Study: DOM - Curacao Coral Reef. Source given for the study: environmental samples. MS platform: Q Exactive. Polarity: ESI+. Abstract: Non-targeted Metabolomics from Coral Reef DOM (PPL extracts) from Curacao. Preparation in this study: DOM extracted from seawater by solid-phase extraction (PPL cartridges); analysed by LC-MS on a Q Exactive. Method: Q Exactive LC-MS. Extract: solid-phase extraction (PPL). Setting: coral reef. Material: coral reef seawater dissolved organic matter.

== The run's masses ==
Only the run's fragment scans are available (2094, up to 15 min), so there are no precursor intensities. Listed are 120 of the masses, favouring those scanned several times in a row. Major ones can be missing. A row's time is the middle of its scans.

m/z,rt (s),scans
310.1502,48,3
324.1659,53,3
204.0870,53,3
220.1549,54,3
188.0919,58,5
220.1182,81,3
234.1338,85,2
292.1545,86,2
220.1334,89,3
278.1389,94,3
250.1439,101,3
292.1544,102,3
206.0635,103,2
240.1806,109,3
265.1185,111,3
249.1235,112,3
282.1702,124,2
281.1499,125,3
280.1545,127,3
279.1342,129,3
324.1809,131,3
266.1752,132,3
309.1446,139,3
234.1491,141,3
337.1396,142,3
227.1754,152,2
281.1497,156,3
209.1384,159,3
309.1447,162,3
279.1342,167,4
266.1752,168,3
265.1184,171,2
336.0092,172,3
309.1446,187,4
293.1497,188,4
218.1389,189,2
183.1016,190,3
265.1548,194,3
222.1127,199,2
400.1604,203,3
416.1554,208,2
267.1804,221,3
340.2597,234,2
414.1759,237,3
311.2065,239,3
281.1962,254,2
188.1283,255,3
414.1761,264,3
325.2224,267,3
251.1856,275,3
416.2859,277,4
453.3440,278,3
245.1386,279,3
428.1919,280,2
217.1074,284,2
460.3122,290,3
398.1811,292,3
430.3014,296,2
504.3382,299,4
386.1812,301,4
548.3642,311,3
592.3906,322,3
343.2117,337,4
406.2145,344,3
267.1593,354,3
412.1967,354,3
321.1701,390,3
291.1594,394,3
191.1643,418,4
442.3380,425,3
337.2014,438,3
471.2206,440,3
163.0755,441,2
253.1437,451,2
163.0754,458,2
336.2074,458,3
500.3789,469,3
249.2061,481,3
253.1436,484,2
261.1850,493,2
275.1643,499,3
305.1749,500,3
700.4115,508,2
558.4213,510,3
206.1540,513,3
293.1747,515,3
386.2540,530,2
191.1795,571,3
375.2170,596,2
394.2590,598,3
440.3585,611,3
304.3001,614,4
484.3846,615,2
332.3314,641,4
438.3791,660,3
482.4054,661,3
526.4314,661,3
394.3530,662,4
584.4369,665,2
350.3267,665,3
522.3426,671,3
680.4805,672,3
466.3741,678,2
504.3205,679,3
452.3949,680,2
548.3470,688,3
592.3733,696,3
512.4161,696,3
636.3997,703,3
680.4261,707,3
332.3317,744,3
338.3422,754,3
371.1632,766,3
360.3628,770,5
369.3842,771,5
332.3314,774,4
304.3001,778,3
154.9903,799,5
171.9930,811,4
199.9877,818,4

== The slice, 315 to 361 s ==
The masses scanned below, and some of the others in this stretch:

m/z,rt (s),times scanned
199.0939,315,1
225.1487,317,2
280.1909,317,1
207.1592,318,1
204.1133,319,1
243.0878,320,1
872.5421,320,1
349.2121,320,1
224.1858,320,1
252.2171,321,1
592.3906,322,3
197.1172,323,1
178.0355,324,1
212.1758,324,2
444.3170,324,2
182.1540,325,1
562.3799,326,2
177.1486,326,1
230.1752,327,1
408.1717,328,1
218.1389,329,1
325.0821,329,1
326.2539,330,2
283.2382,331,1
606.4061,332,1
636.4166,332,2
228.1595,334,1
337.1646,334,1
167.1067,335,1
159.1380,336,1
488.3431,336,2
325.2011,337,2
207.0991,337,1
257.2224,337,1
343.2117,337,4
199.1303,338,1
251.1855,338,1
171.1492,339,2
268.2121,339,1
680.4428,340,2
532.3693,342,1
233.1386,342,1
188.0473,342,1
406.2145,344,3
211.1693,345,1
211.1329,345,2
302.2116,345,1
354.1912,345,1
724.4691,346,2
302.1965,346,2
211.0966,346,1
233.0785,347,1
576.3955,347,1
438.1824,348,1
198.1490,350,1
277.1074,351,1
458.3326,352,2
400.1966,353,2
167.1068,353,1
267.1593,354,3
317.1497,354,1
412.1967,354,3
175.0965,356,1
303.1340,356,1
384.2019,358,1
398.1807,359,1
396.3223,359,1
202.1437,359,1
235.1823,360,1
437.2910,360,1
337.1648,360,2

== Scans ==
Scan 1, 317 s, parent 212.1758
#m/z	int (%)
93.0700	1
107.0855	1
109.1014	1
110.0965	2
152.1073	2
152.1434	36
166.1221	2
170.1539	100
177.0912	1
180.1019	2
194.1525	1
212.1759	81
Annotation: Likely formula C11H21N3O ([M+H]+, ion C11H22N3O+).
Peak formulas, by exact mass:
  152.1434: C10H18N+ (loss of CH4N2O)
  170.1539: C10H20NO+ (loss of CH2N2)
  212.1759: C11H22N3O+ (precursor)

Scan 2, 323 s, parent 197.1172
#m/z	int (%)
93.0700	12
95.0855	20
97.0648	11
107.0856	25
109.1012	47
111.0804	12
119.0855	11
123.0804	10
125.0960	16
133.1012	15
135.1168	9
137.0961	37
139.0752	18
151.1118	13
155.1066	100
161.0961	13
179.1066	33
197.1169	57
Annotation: [M+H]+ of C11H16O3; best candidate, uncertain: Loliolide, CC1(C)CC(O)CC2(C)OC(=O)C=C12.
Peak formulas, by exact mass:
  93.0700: C7H9+
  95.0855: C7H11+
  97.0648: C6H9O+
  107.0856: C8H11+ (loss of C3H6O3)
  109.1012: C8H13+ (loss of C3H4O3)
  111.0804: C7H11O+ (loss of C4H6O2)
  119.0855: C9H11+ (loss of C2H6O3)
  123.0804: C8H11O+ (loss of C3H6O2)
  125.0960: C8H13O+ (loss of C3H4O2)
  133.1012: C10H13+ (loss of CH2O2 + H2O)
  135.1168: C10H15+ (loss of CH2O3)
  137.0961: C9H13O+ (loss of C2H4O2)
  139.0752: C8H11O2+ (loss of C3H6O)
  151.1118: C10H15O+ (loss of CH2O2)
  155.1066: C9H15O2+ (loss of C2H2O)
  161.0961: C11H13O+ (loss of 2 H2O)
  179.1066: C11H15O2+ (loss of H2O)
  197.1169: C11H17O3+ (precursor)
Chance of each structure for C11H16O3 [M+H]+:
  Loliolide, CC1(C)CC(O)CC2(C)OC(=O)C=C12, p=54%
  2-acetyl-4,4,6-trimethylcyclohexane-1,3-dione, CC(=O)C1C(=O)C(C)CC(C)(C)C1=O, p=3%
  other, p=43%

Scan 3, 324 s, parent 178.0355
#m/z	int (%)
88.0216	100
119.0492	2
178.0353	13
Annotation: Composition C6H12NOS2+; not identified further.
Peak formulas, by exact mass:
  88.0216: C3H6NS+ (loss of C3H6OS)
  178.0353: C6H12NOS2+ (precursor)

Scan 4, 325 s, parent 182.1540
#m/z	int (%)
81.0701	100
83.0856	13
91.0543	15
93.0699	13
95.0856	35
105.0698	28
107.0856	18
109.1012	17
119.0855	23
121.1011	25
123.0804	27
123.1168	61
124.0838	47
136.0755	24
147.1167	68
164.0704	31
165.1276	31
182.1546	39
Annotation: Composition C11H20NO+; not identified further.
Peak formulas, by exact mass:
  81.0701: C6H9+
  83.0856: C6H11+ (loss of C5H9NO)
  91.0543: C7H7+
  93.0699: C7H9+ (loss of C4H11NO)
  95.0856: C7H11+ (loss of C4H9NO)
  105.0698: C8H9+
  107.0856: C8H11+ (loss of C3H9NO)
  109.1012: C8H13+ (loss of C3H7NO)
  119.0855: C9H11+
  121.1011: C9H13+ (loss of C2H7NO)
  123.0804: C8H11O+ (loss of C3H9N)
  123.1168: C9H15+ (loss of C2H5NO)
  147.1167: C11H15+ (loss of H2O + NH3)
  165.1276: C11H17O+ (loss of NH3)
  182.1546: C11H20NO+ (precursor)

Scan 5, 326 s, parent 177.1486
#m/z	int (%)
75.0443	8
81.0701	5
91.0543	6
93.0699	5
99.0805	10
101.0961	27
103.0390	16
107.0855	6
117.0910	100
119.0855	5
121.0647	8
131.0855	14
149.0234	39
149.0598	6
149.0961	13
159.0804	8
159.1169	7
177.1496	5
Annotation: Likely formula C9H20O3 ([M+H]+, ion C9H21O3+).
Peak formulas, by exact mass:
  75.0443: C3H7O2+
  81.0701: C6H9+
  93.0699: C7H9+
  99.0805: C6H11O+
  101.0961: C6H13O+ (loss of C3H8O2)
  107.0855: C8H11+
  117.0910: C6H13O2+ (loss of C3H8O)
  177.1496: C9H21O3+ (precursor)

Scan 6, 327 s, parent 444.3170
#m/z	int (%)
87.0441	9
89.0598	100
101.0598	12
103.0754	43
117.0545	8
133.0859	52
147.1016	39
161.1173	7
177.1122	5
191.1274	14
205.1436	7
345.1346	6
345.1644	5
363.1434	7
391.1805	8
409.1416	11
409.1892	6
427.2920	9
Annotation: Likely formula C20H42O9 ([M+NH4]+, ion C20H46NO9+). Likely class: Organooxygen compounds.
Peak formulas, by exact mass:
  87.0441: C4H7O2+
  89.0598: C4H9O2+
  101.0598: C5H9O2+
  103.0754: C5H11O2+
  117.0545: C5H9O3+
  133.0859: C6H13O3+
  147.1016: C7H15O3+
  161.1173: C8H17O3+
  177.1122: C8H17O4+
  191.1274: C9H19O4+
  205.1436: C10H21O4+

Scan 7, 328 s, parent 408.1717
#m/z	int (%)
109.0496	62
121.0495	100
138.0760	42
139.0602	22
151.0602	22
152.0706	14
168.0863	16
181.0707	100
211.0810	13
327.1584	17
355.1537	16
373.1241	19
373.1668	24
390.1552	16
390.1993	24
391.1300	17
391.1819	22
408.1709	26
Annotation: Small ions: 152.0706 C8H10NO2+, 151.0602 C5H11O5+, 121.0495 C4H9O4+, 109.0496 C3H9O4+.

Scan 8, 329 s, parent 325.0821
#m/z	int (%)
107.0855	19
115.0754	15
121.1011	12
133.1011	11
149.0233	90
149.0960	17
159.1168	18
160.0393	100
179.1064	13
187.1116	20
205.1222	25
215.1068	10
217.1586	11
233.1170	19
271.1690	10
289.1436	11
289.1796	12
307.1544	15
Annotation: Ion formula probably C17H13N2O5+.

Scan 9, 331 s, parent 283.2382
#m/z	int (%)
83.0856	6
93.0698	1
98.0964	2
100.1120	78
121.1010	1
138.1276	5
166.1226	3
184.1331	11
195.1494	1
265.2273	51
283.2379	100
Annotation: Composition C16H31N2O2+; not identified further.
Peak formulas, by exact mass:
  83.0856: C6H11+
  100.1120: C6H14N+
  138.1276: C9H16N+
  184.1331: C10H18NO2+ (loss of C6H13N)
  265.2273: C16H29N2O+ (loss of H2O)
  283.2379: C16H31N2O2+ (precursor)

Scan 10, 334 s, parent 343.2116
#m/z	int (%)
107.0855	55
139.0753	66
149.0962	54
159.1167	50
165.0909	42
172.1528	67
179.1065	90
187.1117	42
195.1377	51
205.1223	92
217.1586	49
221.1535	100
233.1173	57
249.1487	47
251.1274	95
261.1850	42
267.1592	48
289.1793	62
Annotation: Likely formula C18H30O6 ([M+H]+, ion C18H31O6+).
Peak formulas, by exact mass:
  107.0855: C8H11+
  139.0753: C8H11O2+
  149.0962: C10H13O+
  159.1167: C12H15+
  165.0909: C10H13O2+
  179.1065: C11H15O2+
  187.1117: C13H15O+
  195.1377: C12H19O2+
  217.1586: C15H21O+
  221.1535: C14H21O2+
  249.1487: C15H21O3+
  261.1850: C17H25O2+
  267.1592: C15H23O4+ (loss of C3H8O2)
  289.1793: C18H25O3+ (loss of 3 H2O)

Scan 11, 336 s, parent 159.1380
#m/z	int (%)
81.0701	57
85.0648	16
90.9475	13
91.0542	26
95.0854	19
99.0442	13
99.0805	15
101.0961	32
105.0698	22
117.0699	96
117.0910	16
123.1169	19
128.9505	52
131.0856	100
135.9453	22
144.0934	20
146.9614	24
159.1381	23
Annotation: Likely formula C9H18O2 ([M+H]+, ion C9H19O2+).

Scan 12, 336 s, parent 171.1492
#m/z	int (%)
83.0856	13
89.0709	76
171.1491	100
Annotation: Likely formula C9H18N2O ([M+H]+, ion C9H19N2O+).
Peak formulas, by exact mass:
  83.0856: C6H11+ (loss of C3H8N2O)
  89.0709: C3H9N2O+ (loss of C6H10)
  171.1491: C9H19N2O+ (precursor)
Chance of each structure for C9H18N2O [M+H]+:
  2-amino-N-cyclohexylpropanamide, CC(N)C(=O)NC1CCCCC1, p=8%
  2-(methylamino)-N-(1-methylcyclopentyl)acetamide, CNCC(=O)NC1(C)CCCC1, p=4%
  1-Cyclohexyl-3-ethylurea, CCNC(=O)NC1CCCCC1, p=4%
  other, p=84%

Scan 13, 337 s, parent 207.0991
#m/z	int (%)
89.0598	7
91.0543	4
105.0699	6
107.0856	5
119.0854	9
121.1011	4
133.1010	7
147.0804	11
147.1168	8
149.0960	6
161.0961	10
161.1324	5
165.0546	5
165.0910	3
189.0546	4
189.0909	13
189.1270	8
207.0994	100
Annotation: Likely formula C10H16O3 ([M+Na]+, ion C10H16NaO3+). Another ion of the same compound would help confirm this.
Peak formulas, by exact mass:
  89.0598: C4H9O2+
  91.0543: C7H7+
  105.0699: C8H9+
  107.0856: C8H11+
  119.0854: C9H11+
  121.1011: C9H13+ (loss of CH3NaO3)
  133.1010: C10H13+
  147.0804: C10H11O+
  149.0960: C10H13O+
  165.0910: C10H13O2+
  207.0994: C10H16NaO3+ (precursor)

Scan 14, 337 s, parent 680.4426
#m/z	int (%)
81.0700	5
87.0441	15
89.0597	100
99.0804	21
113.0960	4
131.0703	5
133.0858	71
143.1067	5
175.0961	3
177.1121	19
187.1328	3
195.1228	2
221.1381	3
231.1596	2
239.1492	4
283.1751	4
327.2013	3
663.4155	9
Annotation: Likely formula C30H62O15 ([M+NH4]+, ion C30H66NO15+). Likely class: Organooxygen compounds.
Peak formulas, by exact mass:
  81.0700: C6H9+
  87.0441: C4H7O2+
  89.0597: C4H9O2+
  99.0804: C6H11O+
  131.0703: C6H11O3+
  133.0858: C6H13O3+
  143.1067: C8H15O2+
  177.1121: C8H17O4+
  283.1751: C12H27O7+
  663.4155: C30H63O15+ (loss of NH3)
Chance of each structure for C30H62O15 [M+NH4]+:
  CCOCCOCCOCCOCCOCCOCCOCCOCCOCCOCCOCCOCCOCCOCCO, p=43%
  OCCOCCOCCOCCOCCOCCOCCCCOCCOCCOCCOCCOCCOCCOCCO, p=17%
  other, p=40%

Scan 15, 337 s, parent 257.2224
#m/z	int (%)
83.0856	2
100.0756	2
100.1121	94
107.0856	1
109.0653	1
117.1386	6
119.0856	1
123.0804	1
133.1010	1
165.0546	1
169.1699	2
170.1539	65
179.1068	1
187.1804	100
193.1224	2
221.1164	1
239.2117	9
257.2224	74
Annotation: Composition C14H29N2O2+; not identified further.
Peak formulas, by exact mass:
  100.1121: C6H14N+
  117.1386: C6H17N2+
  170.1539: C10H20NO+ (loss of C4H9NO)
  187.1804: C10H23N2O+ (loss of C4H6O)
  239.2117: C14H27N2O+ (loss of H2O)
  257.2224: C14H29N2O2+ (precursor)

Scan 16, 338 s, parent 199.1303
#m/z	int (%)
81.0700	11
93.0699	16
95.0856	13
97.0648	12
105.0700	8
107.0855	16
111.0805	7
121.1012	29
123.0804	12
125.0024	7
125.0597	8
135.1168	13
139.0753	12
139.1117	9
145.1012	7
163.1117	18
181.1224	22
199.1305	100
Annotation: Ion formula probably C9H20NaO3+. Another ion of the same compound would help confirm this.

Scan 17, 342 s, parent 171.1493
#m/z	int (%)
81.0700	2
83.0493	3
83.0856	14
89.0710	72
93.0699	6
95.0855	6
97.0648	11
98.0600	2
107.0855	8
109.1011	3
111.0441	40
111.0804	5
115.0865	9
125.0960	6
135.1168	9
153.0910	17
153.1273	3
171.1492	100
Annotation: Likely formula C9H18N2O ([M+H]+, ion C9H19N2O+).
Peak formulas, by exact mass:
  83.0856: C6H11+ (loss of C3H8N2O)
  89.0710: C3H9N2O+ (loss of C6H10)
  93.0699: C7H9+
  95.0855: C7H11+ (loss of C2H8N2O)
  97.0648: C6H9O+ (loss of C3H10N2)
  107.0855: C8H11+
  109.1011: C8H13+ (loss of CH6N2O)
  111.0804: C7H11O+ (loss of C2H8N2)
  115.0865: C5H11N2O+ (loss of C4H8)
  125.0960: C8H13O+ (loss of CH6N2)
  171.1492: C9H19N2O+ (precursor)
Chance of each structure for C9H18N2O [M+H]+:
  3-Cyclohexyl-1,1-dimethylurea, CN(C)C(=O)NC1CCCCC1, p=24%
  1-Cyclohexyl-3-ethylurea, CCNC(=O)NC1CCCCC1, p=5%
  other, p=71%

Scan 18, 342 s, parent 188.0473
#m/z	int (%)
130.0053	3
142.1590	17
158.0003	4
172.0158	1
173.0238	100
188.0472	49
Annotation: Likely formula C8H10ClNO2 ([M+H]+, ion C8H11ClNO2+).
Peak formulas, by exact mass:
  173.0238: C7H8ClNO2+•
  188.0472: C8H11ClNO2+ (precursor)

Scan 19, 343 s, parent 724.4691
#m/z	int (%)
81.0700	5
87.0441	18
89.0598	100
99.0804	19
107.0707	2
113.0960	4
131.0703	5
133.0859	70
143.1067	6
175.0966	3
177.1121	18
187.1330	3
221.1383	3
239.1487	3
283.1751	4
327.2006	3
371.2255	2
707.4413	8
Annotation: Likely formula C32H66O16 ([M+NH4]+, ion C32H70NO16+).
Peak formulas, by exact mass:
  81.0700: C6H9+
  87.0441: C4H7O2+
  89.0598: C4H9O2+
  99.0804: C6H11O+
  131.0703: C6H11O3+
  133.0859: C6H13O3+
  143.1067: C8H15O2+
  177.1121: C8H17O4+
  283.1751: C12H27O7+
  707.4413: C32H67O16+ (loss of NH3)

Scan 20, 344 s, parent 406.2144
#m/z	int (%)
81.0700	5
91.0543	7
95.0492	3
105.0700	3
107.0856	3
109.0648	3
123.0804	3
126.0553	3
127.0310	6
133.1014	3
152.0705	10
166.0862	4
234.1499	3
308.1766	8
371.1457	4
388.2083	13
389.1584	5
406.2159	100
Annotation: Ion formula probably C23H33ClNO3+.
Peak formulas, by exact mass:
  81.0700: C6H9+
  91.0543: C7H7+
  95.0492: C6H7O+
  105.0700: C8H9+
  107.0856: C8H11+
  109.0648: C7H9O+
  123.0804: C8H11O+
  126.0553: C6H8NO2+
  127.0310: C7H8Cl+
  133.1014: C10H13+
  152.0705: C8H10NO2+
  166.0862: C9H12NO2+
  308.1766: C21H24O2+•
  406.2159: C23H33ClNO3+ (precursor)

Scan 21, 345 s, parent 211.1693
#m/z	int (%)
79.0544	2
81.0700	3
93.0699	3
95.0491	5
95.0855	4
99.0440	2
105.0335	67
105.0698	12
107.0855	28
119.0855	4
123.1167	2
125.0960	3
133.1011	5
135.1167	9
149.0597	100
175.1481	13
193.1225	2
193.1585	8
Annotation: Likely formula C13H22O2 ([M+H]+, ion C13H23O2+).

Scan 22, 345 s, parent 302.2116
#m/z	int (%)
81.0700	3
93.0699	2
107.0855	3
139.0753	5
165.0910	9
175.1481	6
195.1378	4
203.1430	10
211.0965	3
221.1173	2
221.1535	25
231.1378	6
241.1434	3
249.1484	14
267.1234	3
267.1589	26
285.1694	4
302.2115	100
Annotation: Small ions: 165.0910 C10H13O2+, 139.0753 C8H11O2+, 107.0855 C8H11+, 93.0699 C7H9+, 81.0700 C6H9+.

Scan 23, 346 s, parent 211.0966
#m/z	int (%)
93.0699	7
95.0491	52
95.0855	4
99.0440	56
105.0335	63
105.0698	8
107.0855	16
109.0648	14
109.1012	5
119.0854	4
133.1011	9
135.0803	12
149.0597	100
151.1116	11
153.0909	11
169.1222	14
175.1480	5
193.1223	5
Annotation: Composition C11H15O4+; not identified further. Likely class: Benzene and substituted derivatives.
Peak formulas, by exact mass:
  93.0699: C7H9+
  95.0491: C6H7O+
  99.0440: C5H7O2+
  105.0335: C7H5O+
  105.0698: C8H9+
  107.0855: C8H11+
  109.0648: C7H9O+
  109.1012: C8H13+
  133.1011: C10H13+ (loss of CH2O4)
  135.0803: C9H11O+ (loss of C2H4O3)
  149.0597: C9H9O2+ (loss of C2H6O2)
  153.0909: C9H13O2+ (loss of C2H2O2)

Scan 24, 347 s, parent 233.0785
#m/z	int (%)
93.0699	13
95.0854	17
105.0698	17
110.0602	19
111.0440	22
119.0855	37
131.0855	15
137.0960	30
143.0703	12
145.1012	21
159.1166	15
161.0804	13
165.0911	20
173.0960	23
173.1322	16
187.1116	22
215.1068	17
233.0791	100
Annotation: Likely formula C11H14O4 ([M+Na]+, ion C11H14NaO4+). A better scan would help confirm this.
Peak formulas, by exact mass:
  93.0699: C7H9+
  95.0854: C7H11+
  105.0698: C8H9+
  111.0440: C6H7O2+
  119.0855: C9H11+
  131.0855: C10H11+
  137.0960: C9H13O+ (loss of C2HNaO3)
  143.0703: C7H11O3+ (loss of C4H3NaO)
  161.0804: C7H13O4+ (loss of C4HNa)
  165.0911: C10H13O2+ (loss of CHNaO2)
  233.0791: C11H14NaO4+ (precursor)

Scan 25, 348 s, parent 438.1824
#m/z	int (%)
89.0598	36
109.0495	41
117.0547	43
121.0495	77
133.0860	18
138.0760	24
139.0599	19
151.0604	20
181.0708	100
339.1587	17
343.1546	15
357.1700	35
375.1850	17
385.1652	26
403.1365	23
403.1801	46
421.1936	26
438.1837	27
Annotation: Small ions: 151.0604 C5H11O5+, 133.0860 C6H13O3+, 121.0495 C4H9O4+, 117.0547 C5H9O3+, 109.0495 C3H9O4+, 89.0598 C4H9O2+.

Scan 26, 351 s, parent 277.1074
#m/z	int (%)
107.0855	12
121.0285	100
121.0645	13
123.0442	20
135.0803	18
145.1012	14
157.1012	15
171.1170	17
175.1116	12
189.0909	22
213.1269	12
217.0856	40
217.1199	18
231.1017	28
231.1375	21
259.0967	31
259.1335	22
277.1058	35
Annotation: Likely formula C15H16O5 ([M+H]+, ion C15H17O5+).
Peak formulas, by exact mass:
  107.0855: C8H11+
  121.0285: C7H5O2+
  121.0645: C8H9O+
  123.0442: C7H7O2+
  135.0803: C9H11O+
  145.1012: C11H13+
  157.1012: C12H13+
  171.1170: C13H15+
  175.1116: C12H15O+
  189.0909: C12H13O2+ (loss of C3H4O3)
  217.0856: C13H13O3+ (loss of C2H4O2)
  231.1017: C14H15O3+ (loss of CH2O2)
  259.0967: C15H15O4+ (loss of H2O)
  277.1058: C15H17O5+ (precursor)

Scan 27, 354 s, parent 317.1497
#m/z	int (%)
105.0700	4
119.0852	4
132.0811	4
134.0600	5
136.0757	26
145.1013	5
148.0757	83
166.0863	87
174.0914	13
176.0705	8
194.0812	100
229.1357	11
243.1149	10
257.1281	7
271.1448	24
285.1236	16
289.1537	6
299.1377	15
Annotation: Composition C17H21N2O4+; not identified further.
Peak formulas, by exact mass:
  105.0700: C8H9+
  119.0852: C9H11+
  134.0600: C8H8NO+
  136.0757: C8H10NO+
  145.1013: C11H13+
  148.0757: C9H10NO+
  166.0863: C9H12NO2+
  174.0914: C11H12NO+
  176.0705: C10H10NO2+
  194.0812: C10H12NO3+
  257.1281: C15H17N2O2+ (loss of C2H4O2)
  271.1448: C16H19N2O2+ (loss of CH2O2)
  285.1236: C16H17N2O3+ (loss of CH4O)
  289.1537: C16H21N2O3+ (loss of CO)

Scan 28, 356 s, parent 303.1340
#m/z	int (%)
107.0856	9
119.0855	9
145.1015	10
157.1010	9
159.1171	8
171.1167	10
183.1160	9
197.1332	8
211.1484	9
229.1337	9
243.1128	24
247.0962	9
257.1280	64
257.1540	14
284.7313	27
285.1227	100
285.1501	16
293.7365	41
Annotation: Likely formula C16H18N2O4 ([M+H]+, ion C16H19N2O4+).
Peak formulas, by exact mass:
  107.0856: C8H11+
  119.0855: C9H11+
  145.1015: C11H13+
  157.1010: C12H13+
  159.1171: C12H15+
  171.1167: C13H15+
  183.1160: C14H15+
  197.1332: C15H17+
  229.1337: C14H17N2O+ (loss of C2H2O3)
  243.1128: C14H15N2O2+ (loss of C2H4O2)
  247.0962: C14H15O4+ (loss of C2H4N2)
  257.1280: C15H17N2O2+ (loss of CH2O2)
  285.1227: C16H17N2O3+ (loss of H2O)
Chance of each structure for C16H18N2O4 [M+H]+:
  C=CC1=C(C)C(=CC2=C(C)C(CCC(=O)O)C(=O)N2)NC1=O, p=10%
  C=CC1=C(C)C(=O)NC1=CC1=C(C)C(CCC(=O)O)C(=O)N1, p=5%
  other, p=85%

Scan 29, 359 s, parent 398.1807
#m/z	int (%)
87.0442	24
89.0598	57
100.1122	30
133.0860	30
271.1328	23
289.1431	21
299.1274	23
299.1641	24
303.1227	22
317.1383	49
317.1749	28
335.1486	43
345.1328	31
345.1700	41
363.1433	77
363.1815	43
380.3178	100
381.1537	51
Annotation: Composition C19H28NO8+; not identified further.
Peak formulas, by exact mass:
  87.0442: C4H7O2+
  89.0598: C4H9O2+
  133.0860: C6H13O3+
  271.1328: C17H19O3+
  289.1431: C17H21O4+
  299.1274: C18H19O4+
  303.1227: C17H19O5+
  317.1383: C18H21O5+
  335.1486: C18H23O6+ (loss of CH5NO2)
  345.1328: C19H21O6+ (loss of 2 H2O + NH3)
  363.1433: C19H23O7+ (loss of H2O + NH3)
  381.1537: C19H25O8+ (loss of NH3)

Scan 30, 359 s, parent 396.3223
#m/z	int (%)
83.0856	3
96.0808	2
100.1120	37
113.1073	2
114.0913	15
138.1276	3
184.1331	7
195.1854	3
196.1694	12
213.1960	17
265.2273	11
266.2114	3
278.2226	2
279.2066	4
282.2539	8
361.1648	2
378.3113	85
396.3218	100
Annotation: Likely formula C22H41N3O3 ([M+H]+, ion C22H42N3O3+).
Peak formulas, by exact mass:
  100.1120: C6H14N+
  114.0913: C6H12NO+
  184.1331: C10H18NO2+
  196.1694: C12H22NO+
  213.1960: C12H25N2O+
  265.2273: C16H29N2O+
  279.2066: C16H27N2O2+
  282.2539: C16H32N3O+
  378.3113: C22H40N3O2+ (loss of H2O)
  396.3218: C22H42N3O3+ (precursor)

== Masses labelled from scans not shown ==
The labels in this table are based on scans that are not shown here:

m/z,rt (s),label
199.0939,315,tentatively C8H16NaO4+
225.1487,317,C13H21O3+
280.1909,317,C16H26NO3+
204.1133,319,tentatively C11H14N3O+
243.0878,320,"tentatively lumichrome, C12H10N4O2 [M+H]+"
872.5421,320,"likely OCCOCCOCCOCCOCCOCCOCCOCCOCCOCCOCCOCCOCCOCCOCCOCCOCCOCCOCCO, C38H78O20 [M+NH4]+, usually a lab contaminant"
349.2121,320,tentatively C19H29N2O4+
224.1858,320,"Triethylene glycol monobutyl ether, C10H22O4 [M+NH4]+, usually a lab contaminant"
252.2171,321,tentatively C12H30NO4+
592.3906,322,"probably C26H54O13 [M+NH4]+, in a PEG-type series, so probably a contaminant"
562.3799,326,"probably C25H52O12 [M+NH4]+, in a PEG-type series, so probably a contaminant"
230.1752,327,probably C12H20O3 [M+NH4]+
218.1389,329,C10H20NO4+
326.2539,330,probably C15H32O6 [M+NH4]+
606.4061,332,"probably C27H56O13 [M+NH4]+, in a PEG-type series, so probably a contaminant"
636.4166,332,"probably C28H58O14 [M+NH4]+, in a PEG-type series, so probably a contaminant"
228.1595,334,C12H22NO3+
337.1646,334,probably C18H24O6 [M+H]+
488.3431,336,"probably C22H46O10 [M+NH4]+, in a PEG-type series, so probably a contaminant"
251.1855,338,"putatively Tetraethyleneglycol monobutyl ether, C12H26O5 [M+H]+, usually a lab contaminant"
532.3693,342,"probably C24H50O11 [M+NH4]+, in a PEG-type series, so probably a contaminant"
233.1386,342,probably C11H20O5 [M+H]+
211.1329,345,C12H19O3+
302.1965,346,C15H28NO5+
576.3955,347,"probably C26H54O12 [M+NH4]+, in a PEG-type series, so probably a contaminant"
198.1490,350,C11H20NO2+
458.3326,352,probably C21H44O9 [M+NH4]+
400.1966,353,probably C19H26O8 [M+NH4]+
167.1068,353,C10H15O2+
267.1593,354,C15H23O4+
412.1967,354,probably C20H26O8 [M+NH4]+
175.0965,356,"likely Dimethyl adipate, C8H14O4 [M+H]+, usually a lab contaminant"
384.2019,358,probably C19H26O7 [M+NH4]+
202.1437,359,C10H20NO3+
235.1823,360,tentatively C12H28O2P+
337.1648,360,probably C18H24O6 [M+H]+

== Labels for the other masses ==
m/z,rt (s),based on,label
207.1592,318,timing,"probably [M+H]+ of the molecule that gives 224.1858 (Triethylene glycol monobutyl ether), usually a lab contaminant"
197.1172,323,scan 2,"tentatively Loliolide, C11H16O3 [M+H]+"
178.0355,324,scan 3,C6H12NOS2+
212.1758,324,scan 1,probably C11H21N3O [M+H]+
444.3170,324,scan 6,"probably C20H42O9 [M+NH4]+, in a PEG-type series, so probably a contaminant"
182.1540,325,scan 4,C11H20NO+
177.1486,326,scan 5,probably C9H20O3 [M+H]+
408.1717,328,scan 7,not assigned
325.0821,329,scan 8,tentatively C17H13N2O5+
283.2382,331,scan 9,C16H31N2O2+
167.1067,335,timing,probably [M+H-H2O]+ of the molecule that gives 207.0991 (C10H16O3)
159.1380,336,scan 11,probably C9H18O2 [M+H]+
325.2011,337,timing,probably [M+H-H2O]+ of the molecule that gives 343.2117 (C18H30O6)
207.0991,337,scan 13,probably C10H16O3 [M+Na]+
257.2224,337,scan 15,C14H29N2O2+
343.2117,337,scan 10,probably C18H30O6 [M+H]+
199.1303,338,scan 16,tentatively C9H20NaO3+
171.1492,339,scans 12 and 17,probably C9H18N2O [M+H]+
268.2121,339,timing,"probably [M+NH4]+ of the molecule that gives 251.1855 (putatively Tetraethyleneglycol monobutyl ether), usually a lab contaminant"
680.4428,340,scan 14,"probably C30H62O15 [M+NH4]+, in a PEG-type series, so probably a contaminant"
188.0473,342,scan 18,probably C8H10ClNO2 [M+H]+
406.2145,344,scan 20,tentatively C23H33ClNO3+
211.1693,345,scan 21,probably C13H22O2 [M+H]+
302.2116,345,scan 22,not assigned
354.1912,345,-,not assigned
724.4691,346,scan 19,"probably C32H66O16 [M+NH4]+, in a PEG-type series, so probably a contaminant"
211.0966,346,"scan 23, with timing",probably [M+H]+ of the molecule that gives 233.0785 (C11H14O4)
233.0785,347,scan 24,probably C11H14O4 [M+Na]+
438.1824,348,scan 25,not assigned
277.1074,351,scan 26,probably C15H16O5 [M+H]+
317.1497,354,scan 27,C17H21N2O4+
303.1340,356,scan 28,probably C16H18N2O4 [M+H]+
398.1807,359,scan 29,C19H28NO8+
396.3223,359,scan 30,probably C22H41N3O3 [M+H]+
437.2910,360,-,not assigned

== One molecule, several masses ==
- At 320 s, 2 masses probably come from one molecule, Triethylene glycol monobutyl ether (C10H22O4), usually a lab contaminant: 224.1858 [M+NH4]+ and 207.1592 [M+H]+.
- At 337 s, 2 masses probably come from one molecule, C10H16O3: 207.0991 [M+Na]+ and 167.1067 [M+H-H2O]+.
- At 337 s, 2 masses probably come from one molecule, C18H30O6: 343.2117 [M+H]+ and 325.2011 [M+H-H2O]+.
- At 338 s, 2 masses probably come from one molecule, putatively Tetraethyleneglycol monobutyl ether (C12H26O5), usually a lab contaminant: 251.1855 [M+H]+ and 268.2121 [M+NH4]+.
- At 347 s, 2 masses probably come from one molecule, C11H14O4: 233.0785 [M+Na]+ and 211.0966 [M+H]+.